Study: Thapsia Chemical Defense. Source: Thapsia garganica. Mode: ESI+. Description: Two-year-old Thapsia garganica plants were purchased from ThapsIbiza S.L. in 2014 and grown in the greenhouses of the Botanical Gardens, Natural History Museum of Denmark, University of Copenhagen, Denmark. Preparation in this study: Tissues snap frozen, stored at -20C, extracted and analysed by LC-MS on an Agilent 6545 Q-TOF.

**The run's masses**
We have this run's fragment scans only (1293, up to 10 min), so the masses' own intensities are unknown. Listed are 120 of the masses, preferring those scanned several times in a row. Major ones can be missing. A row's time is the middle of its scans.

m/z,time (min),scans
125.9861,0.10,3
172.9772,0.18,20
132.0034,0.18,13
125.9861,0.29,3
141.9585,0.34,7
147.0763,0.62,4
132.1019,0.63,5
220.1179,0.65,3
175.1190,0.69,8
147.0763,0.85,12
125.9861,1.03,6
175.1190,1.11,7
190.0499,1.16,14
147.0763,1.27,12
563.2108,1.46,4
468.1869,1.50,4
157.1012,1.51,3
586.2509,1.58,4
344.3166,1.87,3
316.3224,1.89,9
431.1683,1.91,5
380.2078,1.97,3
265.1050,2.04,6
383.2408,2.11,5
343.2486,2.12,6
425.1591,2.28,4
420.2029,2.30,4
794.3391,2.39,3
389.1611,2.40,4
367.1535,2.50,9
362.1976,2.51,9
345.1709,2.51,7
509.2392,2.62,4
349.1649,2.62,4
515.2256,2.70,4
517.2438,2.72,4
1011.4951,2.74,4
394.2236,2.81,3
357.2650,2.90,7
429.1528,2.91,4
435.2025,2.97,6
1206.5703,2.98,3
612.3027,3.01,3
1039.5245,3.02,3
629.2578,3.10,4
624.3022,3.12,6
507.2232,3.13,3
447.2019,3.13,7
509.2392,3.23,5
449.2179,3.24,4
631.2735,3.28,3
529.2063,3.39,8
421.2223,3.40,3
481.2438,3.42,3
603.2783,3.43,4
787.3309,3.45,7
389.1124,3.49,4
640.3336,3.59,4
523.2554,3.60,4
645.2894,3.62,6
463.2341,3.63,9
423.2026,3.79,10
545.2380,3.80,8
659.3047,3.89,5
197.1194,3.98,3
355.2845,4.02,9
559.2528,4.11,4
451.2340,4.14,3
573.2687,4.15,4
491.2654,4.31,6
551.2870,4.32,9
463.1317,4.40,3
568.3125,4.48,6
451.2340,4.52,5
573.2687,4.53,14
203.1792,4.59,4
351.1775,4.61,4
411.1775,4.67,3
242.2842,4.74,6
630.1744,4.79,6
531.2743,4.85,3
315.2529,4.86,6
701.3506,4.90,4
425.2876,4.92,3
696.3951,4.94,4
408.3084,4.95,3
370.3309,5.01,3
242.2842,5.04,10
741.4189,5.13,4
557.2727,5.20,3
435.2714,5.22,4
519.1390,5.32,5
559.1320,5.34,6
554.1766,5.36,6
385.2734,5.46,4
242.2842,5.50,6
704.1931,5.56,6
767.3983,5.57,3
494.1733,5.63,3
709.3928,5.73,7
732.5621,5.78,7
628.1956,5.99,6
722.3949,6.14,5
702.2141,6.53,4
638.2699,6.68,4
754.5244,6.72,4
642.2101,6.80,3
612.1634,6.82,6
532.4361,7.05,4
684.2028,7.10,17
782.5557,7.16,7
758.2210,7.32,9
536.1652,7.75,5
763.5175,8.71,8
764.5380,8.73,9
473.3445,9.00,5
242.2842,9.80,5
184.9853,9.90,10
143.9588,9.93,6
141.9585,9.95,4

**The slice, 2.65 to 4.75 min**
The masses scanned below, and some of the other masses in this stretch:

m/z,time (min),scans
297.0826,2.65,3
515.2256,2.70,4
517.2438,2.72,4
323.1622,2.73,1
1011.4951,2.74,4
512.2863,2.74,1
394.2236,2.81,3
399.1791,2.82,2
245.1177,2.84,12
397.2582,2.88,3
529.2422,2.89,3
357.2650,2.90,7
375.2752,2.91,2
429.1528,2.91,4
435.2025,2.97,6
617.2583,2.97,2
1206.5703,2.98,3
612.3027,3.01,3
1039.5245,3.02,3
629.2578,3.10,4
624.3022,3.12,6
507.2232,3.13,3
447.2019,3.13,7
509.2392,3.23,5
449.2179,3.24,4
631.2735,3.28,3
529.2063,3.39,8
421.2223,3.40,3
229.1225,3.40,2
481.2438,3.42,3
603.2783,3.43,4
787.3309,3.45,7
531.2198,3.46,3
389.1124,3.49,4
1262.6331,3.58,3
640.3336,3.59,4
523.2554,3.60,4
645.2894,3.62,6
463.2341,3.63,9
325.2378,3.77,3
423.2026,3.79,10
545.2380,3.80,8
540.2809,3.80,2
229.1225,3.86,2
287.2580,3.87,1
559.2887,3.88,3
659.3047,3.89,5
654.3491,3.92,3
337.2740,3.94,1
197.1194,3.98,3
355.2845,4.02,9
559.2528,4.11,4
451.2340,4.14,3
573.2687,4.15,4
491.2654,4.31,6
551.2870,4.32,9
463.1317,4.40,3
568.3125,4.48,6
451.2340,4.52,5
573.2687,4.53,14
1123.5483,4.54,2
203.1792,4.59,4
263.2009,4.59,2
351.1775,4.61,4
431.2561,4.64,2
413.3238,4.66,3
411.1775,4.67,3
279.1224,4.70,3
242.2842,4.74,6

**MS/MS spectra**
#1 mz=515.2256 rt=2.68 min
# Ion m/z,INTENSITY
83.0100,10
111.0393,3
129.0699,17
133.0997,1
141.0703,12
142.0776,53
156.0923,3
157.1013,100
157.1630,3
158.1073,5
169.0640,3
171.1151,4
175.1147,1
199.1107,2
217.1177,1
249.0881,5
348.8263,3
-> Ion C26H36NaO9+, likely [M+Na]+ of C26H36O9; structure open. Another ion of the same compound would help confirm this. Confidence 0.76.
Peak assignments:
249.0881 C15H14NaO2+
157.1013 C12H13+
142.0776 C11H10+•
141.0703 C11H9+
129.0699 C10H9+
83.0100 C2H4NaO2+

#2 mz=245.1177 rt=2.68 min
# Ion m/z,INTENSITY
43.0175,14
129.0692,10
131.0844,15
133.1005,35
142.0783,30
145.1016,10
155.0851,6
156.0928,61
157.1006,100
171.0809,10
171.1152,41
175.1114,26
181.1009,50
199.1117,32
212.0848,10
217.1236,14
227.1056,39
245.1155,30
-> The ion is C15H17O3+. Confidence 1.00.
Peak assignments:
245.1155 C15H17O3+ (precursor)
227.1056 C15H15O2+ loss of H2O
199.1117 C14H15O+ loss of CH2O2
181.1009 C14H13+ loss of CH2O2 + H2O
175.1114 C12H15O+ loss of C3H2O2
171.0809 C12H11O+ loss of C3H6O2
157.1006 C12H13+ loss of C3H4O3
156.0928 C12H12+•
155.0851 C12H11+ loss of C3H6O3
145.1016 C11H13+ loss of C4H4O3
142.0783 C11H10+•
133.1005 C10H13+ loss of C5H4O3
131.0844 C10H11+ loss of C5H6O3
129.0692 C10H9+ loss of C5H8O3
43.0175 C2H3O+

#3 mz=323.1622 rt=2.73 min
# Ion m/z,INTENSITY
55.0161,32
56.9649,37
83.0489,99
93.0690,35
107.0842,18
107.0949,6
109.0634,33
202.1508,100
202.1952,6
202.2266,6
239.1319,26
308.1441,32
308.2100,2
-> Ion formula probably C19H24NaO3+. This scan alone may not settle the call.

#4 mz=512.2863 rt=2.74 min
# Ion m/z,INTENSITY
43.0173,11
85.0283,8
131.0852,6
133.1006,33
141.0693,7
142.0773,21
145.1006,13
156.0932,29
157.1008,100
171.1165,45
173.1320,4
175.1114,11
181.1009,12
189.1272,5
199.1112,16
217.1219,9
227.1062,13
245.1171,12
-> Ion C26H42NO9+, likely [M+NH4]+ of C26H38O9; structure open. Confidence 0.78.
Peak assignments:
245.1171 C15H17O3+
227.1062 C15H15O2+
217.1219 C14H17O2+
199.1112 C14H15O+
189.1272 C13H17O+
181.1009 C14H13+
175.1114 C12H15O+
173.1320 C13H17+
171.1165 C13H15+
157.1008 C12H13+
156.0932 C12H12+•
145.1006 C11H13+
142.0773 C11H10+•
141.0693 C11H9+
133.1006 C10H13+
131.0852 C10H11+
85.0283 C4H5O2+
43.0173 C2H3O+

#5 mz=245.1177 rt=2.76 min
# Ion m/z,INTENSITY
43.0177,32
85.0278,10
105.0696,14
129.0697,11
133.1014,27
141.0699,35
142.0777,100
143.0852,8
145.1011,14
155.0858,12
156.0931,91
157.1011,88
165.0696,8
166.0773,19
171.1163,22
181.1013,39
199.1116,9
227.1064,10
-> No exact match. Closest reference: Pterosin A, Cc1cc2c(c(C)c1CCO)C(=O)C(C)(CO)C2 ([M+H]+ 249.1485), shifted by -4.0313 (-H4). Formula C15H16O3, [M+H]+. The scaffold is a hypothesis.
Peak assignments:
199.1116 C14H15O+ loss of CH2O2
181.1013 C14H13+ loss of CH2O2 + H2O
171.1163 C13H15+ loss of C2H2O3
166.0773 C13H10+•
165.0696 C13H9+
157.1011 C12H13+ loss of C3H4O3
156.0931 C12H12+•
155.0858 C12H11+ loss of C3H6O3
145.1011 C11H13+ loss of C4H4O3
143.0852 C11H11+ loss of C4H6O3
142.0777 C11H10+•
141.0699 C11H9+ loss of C4H8O3
133.1014 C10H13+ loss of C5H4O3
129.0697 C10H9+ loss of C5H8O3
105.0696 C8H9+ loss of C7H8O3

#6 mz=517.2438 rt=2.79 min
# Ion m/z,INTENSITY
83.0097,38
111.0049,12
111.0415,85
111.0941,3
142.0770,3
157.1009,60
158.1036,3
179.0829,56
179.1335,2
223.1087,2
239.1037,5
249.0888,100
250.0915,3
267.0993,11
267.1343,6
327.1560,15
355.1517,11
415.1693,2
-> Ion formula probably C28H37O9+. This scan alone may not settle the call.

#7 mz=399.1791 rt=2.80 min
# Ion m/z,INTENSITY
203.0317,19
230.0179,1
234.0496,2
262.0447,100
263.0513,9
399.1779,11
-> Ion formula probably C21H28NaO6+. Confidence 0.51.
Peak assignments:
399.1779 C21H28NaO6+ (precursor)
263.0513 C11H12NaO6+ loss of C10H16
262.0447 C11H11NaO6+•
203.0317 C9H8NaO4+ loss of C12H20O2

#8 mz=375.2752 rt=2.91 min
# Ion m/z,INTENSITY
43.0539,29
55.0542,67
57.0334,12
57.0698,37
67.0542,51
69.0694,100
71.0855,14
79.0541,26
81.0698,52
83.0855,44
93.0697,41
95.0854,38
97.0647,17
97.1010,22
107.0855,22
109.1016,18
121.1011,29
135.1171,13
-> Ion C20H39O6+, likely [M+H]+ of C20H38O6; structure open. Confidence 0.93.
Peak assignments:
135.1171 C10H15+
121.1011 C9H13+
109.1016 C8H13+
107.0855 C8H11+
97.1010 C7H13+
97.0647 C6H9O+
95.0854 C7H11+
93.0697 C7H9+
83.0855 C6H11+
81.0698 C6H9+
79.0541 C6H7+
71.0855 C5H11+
69.0694 C5H9+
67.0542 C5H7+
57.0698 C4H9+
57.0334 C3H5O+
55.0542 C4H7+
43.0539 C3H7+

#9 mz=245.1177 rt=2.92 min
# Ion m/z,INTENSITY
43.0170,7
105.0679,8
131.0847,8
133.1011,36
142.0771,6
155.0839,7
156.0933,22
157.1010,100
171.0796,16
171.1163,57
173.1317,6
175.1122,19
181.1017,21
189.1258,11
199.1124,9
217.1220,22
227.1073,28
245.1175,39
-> The ion is C15H17O3+. Confidence 1.00.
Peak assignments:
245.1175 C15H17O3+ (precursor)
217.1220 C14H17O2+ loss of CO
181.1017 C14H13+ loss of CH2O2 + H2O
175.1122 C12H15O+ loss of C3H2O2
173.1317 C13H17+ loss of C2O3
171.1163 C13H15+ loss of C2H2O3
171.0796 C12H11O+ loss of C3H6O2
157.1010 C12H13+ loss of C3H4O3
156.0933 C12H12+•
133.1011 C10H13+ loss of C5H4O3
131.0847 C10H11+ loss of C5H6O3
43.0170 C2H3O+

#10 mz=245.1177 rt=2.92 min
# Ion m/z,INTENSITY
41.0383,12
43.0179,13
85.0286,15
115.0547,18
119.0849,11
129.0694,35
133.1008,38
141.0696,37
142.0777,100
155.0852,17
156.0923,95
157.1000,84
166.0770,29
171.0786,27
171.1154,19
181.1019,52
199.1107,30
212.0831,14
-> The ion is C15H17O3+. Confidence 1.00.
Peak assignments:
212.0831 C14H12O2+•
199.1107 C14H15O+ loss of CH2O2
166.0770 C13H10+•
157.1000 C12H13+ loss of C3H4O3
156.0923 C12H12+•
155.0852 C12H11+ loss of C3H6O3
142.0777 C11H10+•
141.0696 C11H9+ loss of C4H8O3
133.1008 C10H13+ loss of C5H4O3
129.0694 C10H9+ loss of C5H8O3
119.0849 C9H11+ loss of C6H6O3
115.0547 C9H7+ loss of C6H10O3
85.0286 C4H5O2+ loss of C11H12O
43.0179 C2H3O+
41.0383 C3H5+

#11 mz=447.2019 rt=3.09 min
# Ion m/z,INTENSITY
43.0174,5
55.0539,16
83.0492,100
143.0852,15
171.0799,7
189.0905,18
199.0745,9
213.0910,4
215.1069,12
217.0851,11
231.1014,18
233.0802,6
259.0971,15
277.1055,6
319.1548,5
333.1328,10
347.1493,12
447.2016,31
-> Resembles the [M+H]+ spectrum of Tifruticin, desoxy-3-dehydro-15-hydroxy (C=C1C(=O)OC2C=C(CO)C(=O)C=CC(C)(O)CC(OC(=O)C(C)=CC)C12, m/z 377.1595); the precursor differs by +C4H6O. Likely C24H30O8, observed as [M+H]+. The scaffold is a hypothesis.
Peak assignments:
447.2016 C24H31O8+ (precursor)
347.1493 C19H23O6+ loss of C5H8O2
277.1055 C15H17O5+ loss of C9H14O3
259.0971 C15H15O4+ loss of C9H16O4
231.1014 C14H15O3+
217.0851 C13H13O3+
215.1069 C14H15O2+
213.0910 C14H13O2+
199.0745 C13H11O2+
189.0905 C12H13O2+
171.0799 C12H11O+
143.0852 C11H11+
83.0492 C5H7O+
55.0539 C4H7+

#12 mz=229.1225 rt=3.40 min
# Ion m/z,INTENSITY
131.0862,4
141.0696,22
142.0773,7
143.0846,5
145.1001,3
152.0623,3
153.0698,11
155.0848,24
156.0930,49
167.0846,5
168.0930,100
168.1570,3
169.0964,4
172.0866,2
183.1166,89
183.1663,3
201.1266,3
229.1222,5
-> The ion is C15H17O2+. Confidence 1.00.
Peak assignments:
229.1222 C15H17O2+ (precursor)
183.1166 C14H15+ loss of CH2O2
168.0930 C13H12+•
167.0846 C13H11+ loss of C2H6O2
156.0930 C12H12+•
155.0848 C12H11+ loss of C3H6O2
153.0698 C12H9+ loss of C3H8O2
143.0846 C11H11+ loss of C4H6O2
141.0696 C11H9+ loss of C4H8O2

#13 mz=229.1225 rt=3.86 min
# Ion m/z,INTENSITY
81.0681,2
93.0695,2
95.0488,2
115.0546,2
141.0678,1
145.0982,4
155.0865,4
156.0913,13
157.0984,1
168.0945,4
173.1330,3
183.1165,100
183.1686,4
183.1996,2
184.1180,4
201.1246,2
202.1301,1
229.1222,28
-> Ion C15H17O2+, likely [M+H]+ of C15H16O2; structure open. Confidence 0.80.
Peak assignments:
229.1222 C15H17O2+ (precursor)
183.1165 C14H15+ loss of CH2O2

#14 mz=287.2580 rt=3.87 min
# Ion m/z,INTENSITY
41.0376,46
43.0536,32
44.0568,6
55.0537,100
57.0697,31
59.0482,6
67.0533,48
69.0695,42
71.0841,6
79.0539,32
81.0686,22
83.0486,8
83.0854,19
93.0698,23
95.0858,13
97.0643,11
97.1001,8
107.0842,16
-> Ion C17H35O3+, likely [M+H]+ of C17H34O3; structure open. Confidence 0.99. Class: Fatty Acyls.
Peak assignments:
97.1001 C7H13+ loss of C10H22O3
97.0643 C6H9O+
95.0858 C7H11+
93.0698 C7H9+
83.0854 C6H11+
83.0486 C5H7O+
79.0539 C6H7+
69.0695 C5H9+
67.0533 C5H7+
59.0482 C3H7O+
57.0697 C4H9+
55.0537 C4H7+
43.0536 C3H7+
41.0376 C3H5+
Candidates for C17H34O3 [M+H]+, with the chance of each:
methyl 10-hydroxyhexadecanoate, CCCCCCC(O)CCCCCCCCC(=O)OC 0.18
methyl 9-hydroxyhexadecanoate, CCCCCCCC(O)CCCCCCCC(=O)OC 0.13
methyl 11-hydroxyhexadecanoate, CCCCCC(O)CCCCCCCCCC(=O)OC 0.06
methyl 12-hydroxyhexadecanoate, CCCCC(O)CCCCCCCCCCC(=O)OC 0.04
other 0.59

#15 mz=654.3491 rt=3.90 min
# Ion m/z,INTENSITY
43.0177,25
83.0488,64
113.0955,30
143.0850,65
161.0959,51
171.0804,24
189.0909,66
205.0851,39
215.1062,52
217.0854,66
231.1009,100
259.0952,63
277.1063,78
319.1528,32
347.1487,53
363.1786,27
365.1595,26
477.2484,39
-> Ion C33H52NO12+, likely [M+NH4]+ of C33H48O12; structure open. Confidence 0.93.
Peak assignments:
477.2484 C26H37O8+ loss of C7H15NO4
365.1595 C19H25O7+
363.1786 C20H27O6+
347.1487 C19H23O6+
319.1528 C18H23O5+
277.1063 C15H17O5+
259.0952 C15H15O4+
231.1009 C14H15O3+
217.0854 C13H13O3+
215.1062 C14H15O2+
205.0851 C12H13O3+
189.0909 C12H13O2+
171.0804 C12H11O+
161.0959 C11H13O+
143.0850 C11H11+
113.0955 C7H13O+
83.0488 C5H7O+
43.0177 C2H3O+
Candidates for C33H48O12 [M+NH4]+, with the chance of each:
CC=C(C)C(=O)OC1C(C)=C2C(C1OC(=O)CCCCCC)C(C)(OC(C)=O)CC(OC(=O)CCC)C1(O)C2OC(=O)C1(C)O (in silico) 0.13
CC=C(C)C(=O)OC1C(C)=C2C(C1OC(=O)CCCCCCC)C(C)(OC(C)=O)CC(OC(=O)CC)C1(O)C2OC(=O)C1(C)O 0.07
CC=C(C)C(=O)OC1C(C)=C2C(C1OC(=O)CCCCC)C(C)(OC(C)=O)CC(OC(=O)CCC)C1(O)C2OC2OCOC21C 0.03
other 0.77

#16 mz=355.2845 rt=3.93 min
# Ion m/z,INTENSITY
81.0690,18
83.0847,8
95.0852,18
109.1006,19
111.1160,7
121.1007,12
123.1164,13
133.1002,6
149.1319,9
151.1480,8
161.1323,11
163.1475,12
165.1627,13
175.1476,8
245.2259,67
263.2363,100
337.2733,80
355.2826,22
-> C21H38O4, seen as [M+H]+: MG 18:2. The chain is known only by its carbons and double bonds. (monoacylglycerol).
Peak assignments:
355.2826 C21H39O4+ (precursor)
337.2733 C21H37O3+ loss of H2O
263.2363 C18H31O+ loss of C3H8O3
245.2259 C18H29+
175.1476 C13H19+
165.1627 C12H21+ loss of C9H18O4
163.1475 C12H19+ loss of C9H20O4
161.1323 C12H17+
151.1480 C11H19+
149.1319 C11H17+
133.1002 C10H13+
123.1164 C9H15+
121.1007 C9H13+
111.1160 C8H15+
109.1006 C8H13+
95.0852 C7H11+
83.0847 C6H11+
81.0690 C6H9+

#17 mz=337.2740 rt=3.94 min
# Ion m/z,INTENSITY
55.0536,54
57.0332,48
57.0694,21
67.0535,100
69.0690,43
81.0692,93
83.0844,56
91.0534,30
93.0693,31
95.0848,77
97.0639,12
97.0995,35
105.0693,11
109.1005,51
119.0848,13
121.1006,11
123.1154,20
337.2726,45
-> Elutes with scan 16, and the two masses fit one molecule, C21H38O4, as [M+H]+ there and [M+H-H2O]+ here. That would make the ion C21H37O3+.
Peak assignments:
337.2726 C21H37O3+ (precursor)
121.1006 C9H13+
119.0848 C9H11+
109.1005 C8H13+
105.0693 C8H9+
97.0639 C6H9O+
95.0848 C7H11+
93.0693 C7H9+
91.0534 C7H7+
83.0844 C6H11+
81.0692 C6H9+
69.0690 C5H9+
67.0535 C5H7+
57.0694 C4H9+
57.0332 C3H5O+
55.0536 C4H7+

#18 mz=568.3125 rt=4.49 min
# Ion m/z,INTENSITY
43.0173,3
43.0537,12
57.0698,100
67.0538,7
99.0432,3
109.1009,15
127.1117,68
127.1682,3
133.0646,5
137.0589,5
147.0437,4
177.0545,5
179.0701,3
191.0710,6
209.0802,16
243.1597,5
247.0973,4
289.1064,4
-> Ion C29H46NO10+, likely [M+NH4]+ of C29H42O10; structure open. Confidence 0.93. Class: Benzodioxoles.
Peak assignments:
209.0802 C11H13O4+
177.0545 C10H9O3+
137.0589 C8H9O2+
133.0646 C9H9O+
127.1117 C8H15O+
109.1009 C8H13+
67.0538 C5H7+
57.0698 C4H9+
43.0537 C3H7+
Candidates for C29H42O10 [M+NH4]+, with the chance of each:
Neohelmanthicin B, CC=C(C)C(=O)OC(c1cc(OC)c2c(c1)OCO2)C(C)OC(=O)C(C)(O)C(C)OC(=O)CCCCCCC 0.35
other 0.65

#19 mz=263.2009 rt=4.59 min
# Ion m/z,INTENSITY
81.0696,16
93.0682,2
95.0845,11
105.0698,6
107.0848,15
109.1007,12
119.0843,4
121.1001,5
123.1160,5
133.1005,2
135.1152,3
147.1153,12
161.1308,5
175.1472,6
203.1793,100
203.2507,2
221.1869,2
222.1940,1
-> The ion is C17H27O2+. Confidence 1.00. Class: Prenol lipids.
Peak assignments:
203.1793 C15H23+ loss of C2H4O2
175.1472 C13H19+ loss of C4H8O2
123.1160 C9H15+ loss of C8H12O2
121.1001 C9H13+ loss of C8H14O2
119.0843 C9H11+ loss of C8H16O2
109.1007 C8H13+ loss of C9H14O2
107.0848 C8H11+ loss of C9H16O2
105.0698 C8H9+ loss of C9H18O2
95.0845 C7H11+ loss of C10H16O2
81.0696 C6H9+ loss of C11H18O2

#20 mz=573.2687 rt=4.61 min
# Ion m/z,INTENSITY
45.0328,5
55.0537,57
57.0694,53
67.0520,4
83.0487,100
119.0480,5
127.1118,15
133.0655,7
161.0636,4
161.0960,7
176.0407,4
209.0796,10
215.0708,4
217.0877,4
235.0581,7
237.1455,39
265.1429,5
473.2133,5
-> Appears at about the same time as scan 18, and the two masses fit one molecule, C29H42O10, as [M+NH4]+ there and [M+Na]+ here. Likely Neohelmanthicin B, CC=C(C)C(=O)OC(c1cc(OC)c2c(c1)OCO2)C(C)OC(=O)C(C)(O)C(C)OC(=O)CCCCCCC (C29H42O10, [M+Na]+). Confidence 0.75.
Peak assignments:
473.2133 C24H34NaO8+ loss of C5H8O2
265.1429 C15H21O4+
237.1455 C12H22NaO3+
235.0581 C10H12NaO5+
215.0708 C13H11O3+
209.0796 C11H13O4+
161.0960 C11H13O+
133.0655 C9H9O+
127.1118 C8H15O+
119.0480 C8H7O+
83.0487 C5H7O+
57.0694 C4H9+
55.0537 C4H7+
45.0328 C2H5O+
Candidates for C29H42O10 [M+Na]+, with the chance of each:
Neohelmanthicin B, CC=C(C)C(=O)OC(c1cc(OC)c2c(c1)OCO2)C(C)OC(=O)C(C)(O)C(C)OC(=O)CCCCCCC 0.75
other 0.25

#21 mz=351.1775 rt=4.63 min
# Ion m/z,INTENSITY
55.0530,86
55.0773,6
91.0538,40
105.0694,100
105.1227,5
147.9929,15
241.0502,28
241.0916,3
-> Ion C17H28NaO6+, likely [M+Na]+ of C17H28O6; structure open. This scan alone may not settle the call. Confidence 0.70.
Peak assignments:
105.0694 C8H9+
91.0538 C7H7+

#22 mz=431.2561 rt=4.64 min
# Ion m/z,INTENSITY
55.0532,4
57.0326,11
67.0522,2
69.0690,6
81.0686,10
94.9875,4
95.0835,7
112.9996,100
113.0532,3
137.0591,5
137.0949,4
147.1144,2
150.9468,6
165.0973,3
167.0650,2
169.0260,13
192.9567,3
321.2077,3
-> Ion formula probably C22H40O6P+. Another ion of the same compound would help confirm this. Confidence 0.65.
Peak assignments:
169.0260 C4H10O5P+
137.0591 C8H9O2+
112.9996 CH6O4P+
69.0690 C5H9+
57.0326 C3H5O+

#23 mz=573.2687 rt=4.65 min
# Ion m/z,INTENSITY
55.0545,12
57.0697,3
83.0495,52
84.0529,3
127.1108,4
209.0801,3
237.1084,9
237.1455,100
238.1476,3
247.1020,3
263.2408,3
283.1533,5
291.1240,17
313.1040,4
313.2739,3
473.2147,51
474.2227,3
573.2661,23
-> Elutes with scan 18, and together they fit one molecule, C29H42O10, as [M+NH4]+ there and [M+Na]+ here. Likely Neohelmanthicin B, CC=C(C)C(=O)OC(c1cc(OC)c2c(c1)OCO2)C(C)OC(=O)C(C)(O)C(C)OC(=O)CCCCCCC (C29H42O10, [M+Na]+). Confidence 0.71. Class: Benzodioxoles.
Peak assignments:
573.2661 C29H42NaO10+ (precursor)
283.1533 C15H23O5+
237.1455 C12H22NaO3+
237.1084 C11H18NaO4+
83.0495 C5H7O+
55.0545 C4H7+
Candidates for C29H42O10 [M+Na]+, with the chance of each:
Neohelmanthicin B, CC=C(C)C(=O)OC(c1cc(OC)c2c(c1)OCO2)C(C)OC(=O)C(C)(O)C(C)OC(=O)CCCCCCC 0.71
other 0.29

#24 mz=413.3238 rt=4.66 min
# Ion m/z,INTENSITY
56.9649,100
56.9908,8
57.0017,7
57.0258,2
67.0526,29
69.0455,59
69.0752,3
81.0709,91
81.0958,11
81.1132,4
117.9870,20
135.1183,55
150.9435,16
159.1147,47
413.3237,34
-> Ion formula probably C22H46NaO5+. This scan alone may not settle the call.

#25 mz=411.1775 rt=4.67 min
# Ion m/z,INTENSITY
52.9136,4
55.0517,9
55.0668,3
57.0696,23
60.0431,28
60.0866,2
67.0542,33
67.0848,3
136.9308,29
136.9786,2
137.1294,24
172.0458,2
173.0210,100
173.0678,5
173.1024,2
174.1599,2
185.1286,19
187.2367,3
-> Ion formula probably C22H28NaO6+. Confidence 0.74.
Peak assignments:
173.0210 C8H6NaO3+
67.0542 C5H7+
57.0696 C4H9+

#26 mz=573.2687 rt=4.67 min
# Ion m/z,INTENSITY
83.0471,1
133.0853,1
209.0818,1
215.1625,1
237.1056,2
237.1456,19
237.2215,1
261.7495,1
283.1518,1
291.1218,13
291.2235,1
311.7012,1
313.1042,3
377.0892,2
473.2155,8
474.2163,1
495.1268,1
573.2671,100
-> Comes out with scan 18, and the two masses fit one molecule, C29H42O10, as [M+NH4]+ there and [M+Na]+ here. Tentatively Neohelmanthicin B, CC=C(C)C(=O)OC(c1cc(OC)c2c(c1)OCO2)C(C)OC(=O)C(C)(O)C(C)OC(=O)CCCCCCC (C29H42O10, [M+Na]+). Confidence 0.68.
Peak assignments:
573.2671 C29H42NaO10+ (precursor)
313.1042 C16H18NaO5+
291.1218 C16H19O5+
283.1518 C13H24NaO5+
237.1456 C12H22NaO3+
83.0471 C3H8NaO+
Candidates for C29H42O10 [M+Na]+, with the chance of each:
Neohelmanthicin B, CC=C(C)C(=O)OC(c1cc(OC)c2c(c1)OCO2)C(C)OC(=O)C(C)(O)C(C)OC(=O)CCCCCCC 0.68
other 0.32

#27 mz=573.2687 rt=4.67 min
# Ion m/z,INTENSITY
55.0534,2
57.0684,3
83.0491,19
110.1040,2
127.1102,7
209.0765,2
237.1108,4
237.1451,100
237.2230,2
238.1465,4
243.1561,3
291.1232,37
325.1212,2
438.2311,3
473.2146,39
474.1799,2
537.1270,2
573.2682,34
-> Elutes with scan 18, and the two masses fit one molecule, C29H42O10, as [M+NH4]+ there and [M+Na]+ here. Likely Neohelmanthicin B, CC=C(C)C(=O)OC(c1cc(OC)c2c(c1)OCO2)C(C)OC(=O)C(C)(O)C(C)OC(=O)CCCCCCC (C29H42O10, [M+Na]+). Confidence 0.70. Class: Benzodioxoles.
Peak assignments:
573.2682 C29H42NaO10+ (precursor)
291.1232 C16H19O5+
237.1451 C12H22NaO3+
83.0491 C5H7O+
Candidates for C29H42O10 [M+Na]+, with the chance of each:
Neohelmanthicin B, CC=C(C)C(=O)OC(c1cc(OC)c2c(c1)OCO2)C(C)OC(=O)C(C)(O)C(C)OC(=O)CCCCCCC 0.70
other 0.30

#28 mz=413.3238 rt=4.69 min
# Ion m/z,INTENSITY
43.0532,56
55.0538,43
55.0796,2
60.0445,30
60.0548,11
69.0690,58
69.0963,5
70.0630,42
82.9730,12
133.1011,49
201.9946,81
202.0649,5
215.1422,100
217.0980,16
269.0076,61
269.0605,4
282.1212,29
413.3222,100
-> Ion formula probably C22H46NaO5+. This scan alone may not settle the call.

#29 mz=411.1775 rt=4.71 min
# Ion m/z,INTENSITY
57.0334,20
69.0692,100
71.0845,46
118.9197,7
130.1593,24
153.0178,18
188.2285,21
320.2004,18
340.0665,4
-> Ion formula probably C22H28NaO6+. Confidence 0.81.
Peak assignments:
153.0178 C7H5O4+
71.0845 C5H11+
69.0692 C5H9+
57.0334 C3H5O+
Candidates for C22H28O6 [M+Na]+, with the chance of each:
1-(1,4-dimethoxy-5,8-dioxonaphthalen-2-yl)heptyl propanoate, CCCCCCC(OC(=O)CC)c1cc(OC)c2c(c1OC)C(=O)C=CC2=O 0.11
other 0.89

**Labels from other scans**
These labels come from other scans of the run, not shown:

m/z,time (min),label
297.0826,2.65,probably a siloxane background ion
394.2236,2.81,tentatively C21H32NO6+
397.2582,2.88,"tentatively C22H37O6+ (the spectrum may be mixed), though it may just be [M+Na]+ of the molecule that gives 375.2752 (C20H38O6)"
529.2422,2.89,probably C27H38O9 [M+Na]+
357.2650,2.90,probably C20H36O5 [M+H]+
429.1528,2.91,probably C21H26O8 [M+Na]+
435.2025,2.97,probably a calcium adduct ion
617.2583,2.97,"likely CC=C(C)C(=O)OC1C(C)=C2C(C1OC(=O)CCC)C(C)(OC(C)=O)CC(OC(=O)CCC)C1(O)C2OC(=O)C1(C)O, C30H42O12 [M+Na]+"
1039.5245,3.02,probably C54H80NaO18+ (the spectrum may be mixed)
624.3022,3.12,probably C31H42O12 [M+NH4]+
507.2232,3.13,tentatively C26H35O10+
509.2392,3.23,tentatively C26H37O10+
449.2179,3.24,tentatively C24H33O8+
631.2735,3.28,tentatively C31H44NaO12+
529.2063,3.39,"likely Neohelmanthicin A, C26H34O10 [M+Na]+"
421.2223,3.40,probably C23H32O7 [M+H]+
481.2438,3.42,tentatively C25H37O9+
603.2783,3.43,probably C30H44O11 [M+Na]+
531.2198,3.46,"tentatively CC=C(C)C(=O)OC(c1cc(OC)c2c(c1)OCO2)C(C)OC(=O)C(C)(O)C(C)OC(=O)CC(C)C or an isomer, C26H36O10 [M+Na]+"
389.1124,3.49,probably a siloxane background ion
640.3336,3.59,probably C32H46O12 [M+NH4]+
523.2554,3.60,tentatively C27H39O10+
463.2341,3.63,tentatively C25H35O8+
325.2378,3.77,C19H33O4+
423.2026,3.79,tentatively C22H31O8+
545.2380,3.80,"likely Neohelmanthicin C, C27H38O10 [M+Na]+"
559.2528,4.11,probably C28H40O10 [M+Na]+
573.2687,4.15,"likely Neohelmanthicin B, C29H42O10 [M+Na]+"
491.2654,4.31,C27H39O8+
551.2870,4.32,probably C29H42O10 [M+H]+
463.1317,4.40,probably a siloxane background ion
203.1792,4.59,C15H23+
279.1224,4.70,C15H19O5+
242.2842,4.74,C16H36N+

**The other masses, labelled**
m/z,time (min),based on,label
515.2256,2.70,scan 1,probably C26H36O9 [M+Na]+
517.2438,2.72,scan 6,tentatively C28H37O9+
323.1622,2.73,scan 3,tentatively C19H24NaO3+
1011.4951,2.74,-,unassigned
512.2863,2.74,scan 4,probably C26H38O9 [M+NH4]+
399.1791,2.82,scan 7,tentatively C21H28NaO6+
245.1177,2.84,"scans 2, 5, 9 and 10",probably C15H16O3 [M+H]+
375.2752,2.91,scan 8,probably C20H38O6 [M+H]+
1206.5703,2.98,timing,probably [2M+NH4]+ of the molecule that gives 617.2583 (C30H42O12)
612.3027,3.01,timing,probably [M+NH4]+ of the molecule that gives 617.2583 (C30H42O12)
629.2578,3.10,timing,probably [M+Na]+ of the molecule that gives 624.3022 (C31H42O12)
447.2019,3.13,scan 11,probably C24H30O8 [M+H]+
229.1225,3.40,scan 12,C15H17O2+
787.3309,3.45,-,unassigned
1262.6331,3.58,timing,probably [2M+NH4]+ of the molecule that gives 640.3336 (C32H46O12)
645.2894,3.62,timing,probably [M+Na]+ of the molecule that gives 640.3336 (C32H46O12)
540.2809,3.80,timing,probably [M+NH4]+ of the molecule that gives 545.2380 (likely Neohelmanthicin C)
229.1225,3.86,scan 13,probably C15H16O2 [M+H]+
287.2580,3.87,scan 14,probably C17H34O3 [M+H]+
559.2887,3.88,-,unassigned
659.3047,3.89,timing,probably [M+Na]+ of the molecule that gives 654.3491 (C33H48O12)
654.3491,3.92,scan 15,probably C33H48O12 [M+NH4]+
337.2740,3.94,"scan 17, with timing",probably [M+H-H2O]+ of the molecule that gives 355.2845 (putatively MG 18:2)
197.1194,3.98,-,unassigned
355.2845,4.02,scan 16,"putatively MG 18:2, C21H38O4 [M+H]+"
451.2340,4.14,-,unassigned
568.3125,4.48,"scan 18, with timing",probably [M+NH4]+ of the molecule that gives 573.2687 (likely Neohelmanthicin B)
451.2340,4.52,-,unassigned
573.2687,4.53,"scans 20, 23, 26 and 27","likely Neohelmanthicin B, C29H42O10 [M+Na]+"
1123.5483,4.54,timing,probably [2M+Na]+ of the molecule that gives 573.2687 (likely Neohelmanthicin B)
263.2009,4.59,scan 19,C17H27O2+
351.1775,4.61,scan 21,probably C17H28O6 [M+Na]+
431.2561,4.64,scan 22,tentatively C22H40O6P+
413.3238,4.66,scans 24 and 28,tentatively C22H46NaO5+
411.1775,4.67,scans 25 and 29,tentatively C22H28NaO6+

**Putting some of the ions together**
- At 2.97 min, 3 masses probably come from one molecule, likely CC=C(C)C(=O)OC1C(C)=C2C(C1OC(=O)CCC)C(C)(OC(C)=O)CC(OC(=O)CCC)C1(O)C2OC(=O)C1(C)O (C30H42O12): 617.2583 [M+Na]+, 612.3027 [M+NH4]+ and 1206.5703 [2M+NH4]+.
- At 3.12 min, 2 masses probably come from one molecule, C31H42O12: 624.3022 [M+NH4]+ and 629.2578 [M+Na]+.
- At 3.59 min, 3 masses probably come from one molecule, C32H46O12: 640.3336 [M+NH4]+, 645.2894 [M+Na]+ and 1262.6331 [2M+NH4]+.
- At 3.80 min, 2 masses probably come from one molecule, likely Neohelmanthicin C (C27H38O10): 545.2380 [M+Na]+ and 540.2809 [M+NH4]+.
- At 3.92 min, 2 masses probably come from one molecule, C33H48O12: 654.3491 [M+NH4]+ and 659.3047 [M+Na]+.
- At 4.02 min, 2 masses probably come from one molecule, putatively MG 18:2 (C21H38O4): 355.2845 [M+H]+ and 337.2740 [M+H-H2O]+.
- At 4.53 min, 3 masses probably come from one molecule, likely Neohelmanthicin B (C29H42O10): 573.2687 [M+Na]+, 568.3125 [M+NH4]+ and 1123.5483 [2M+Na]+.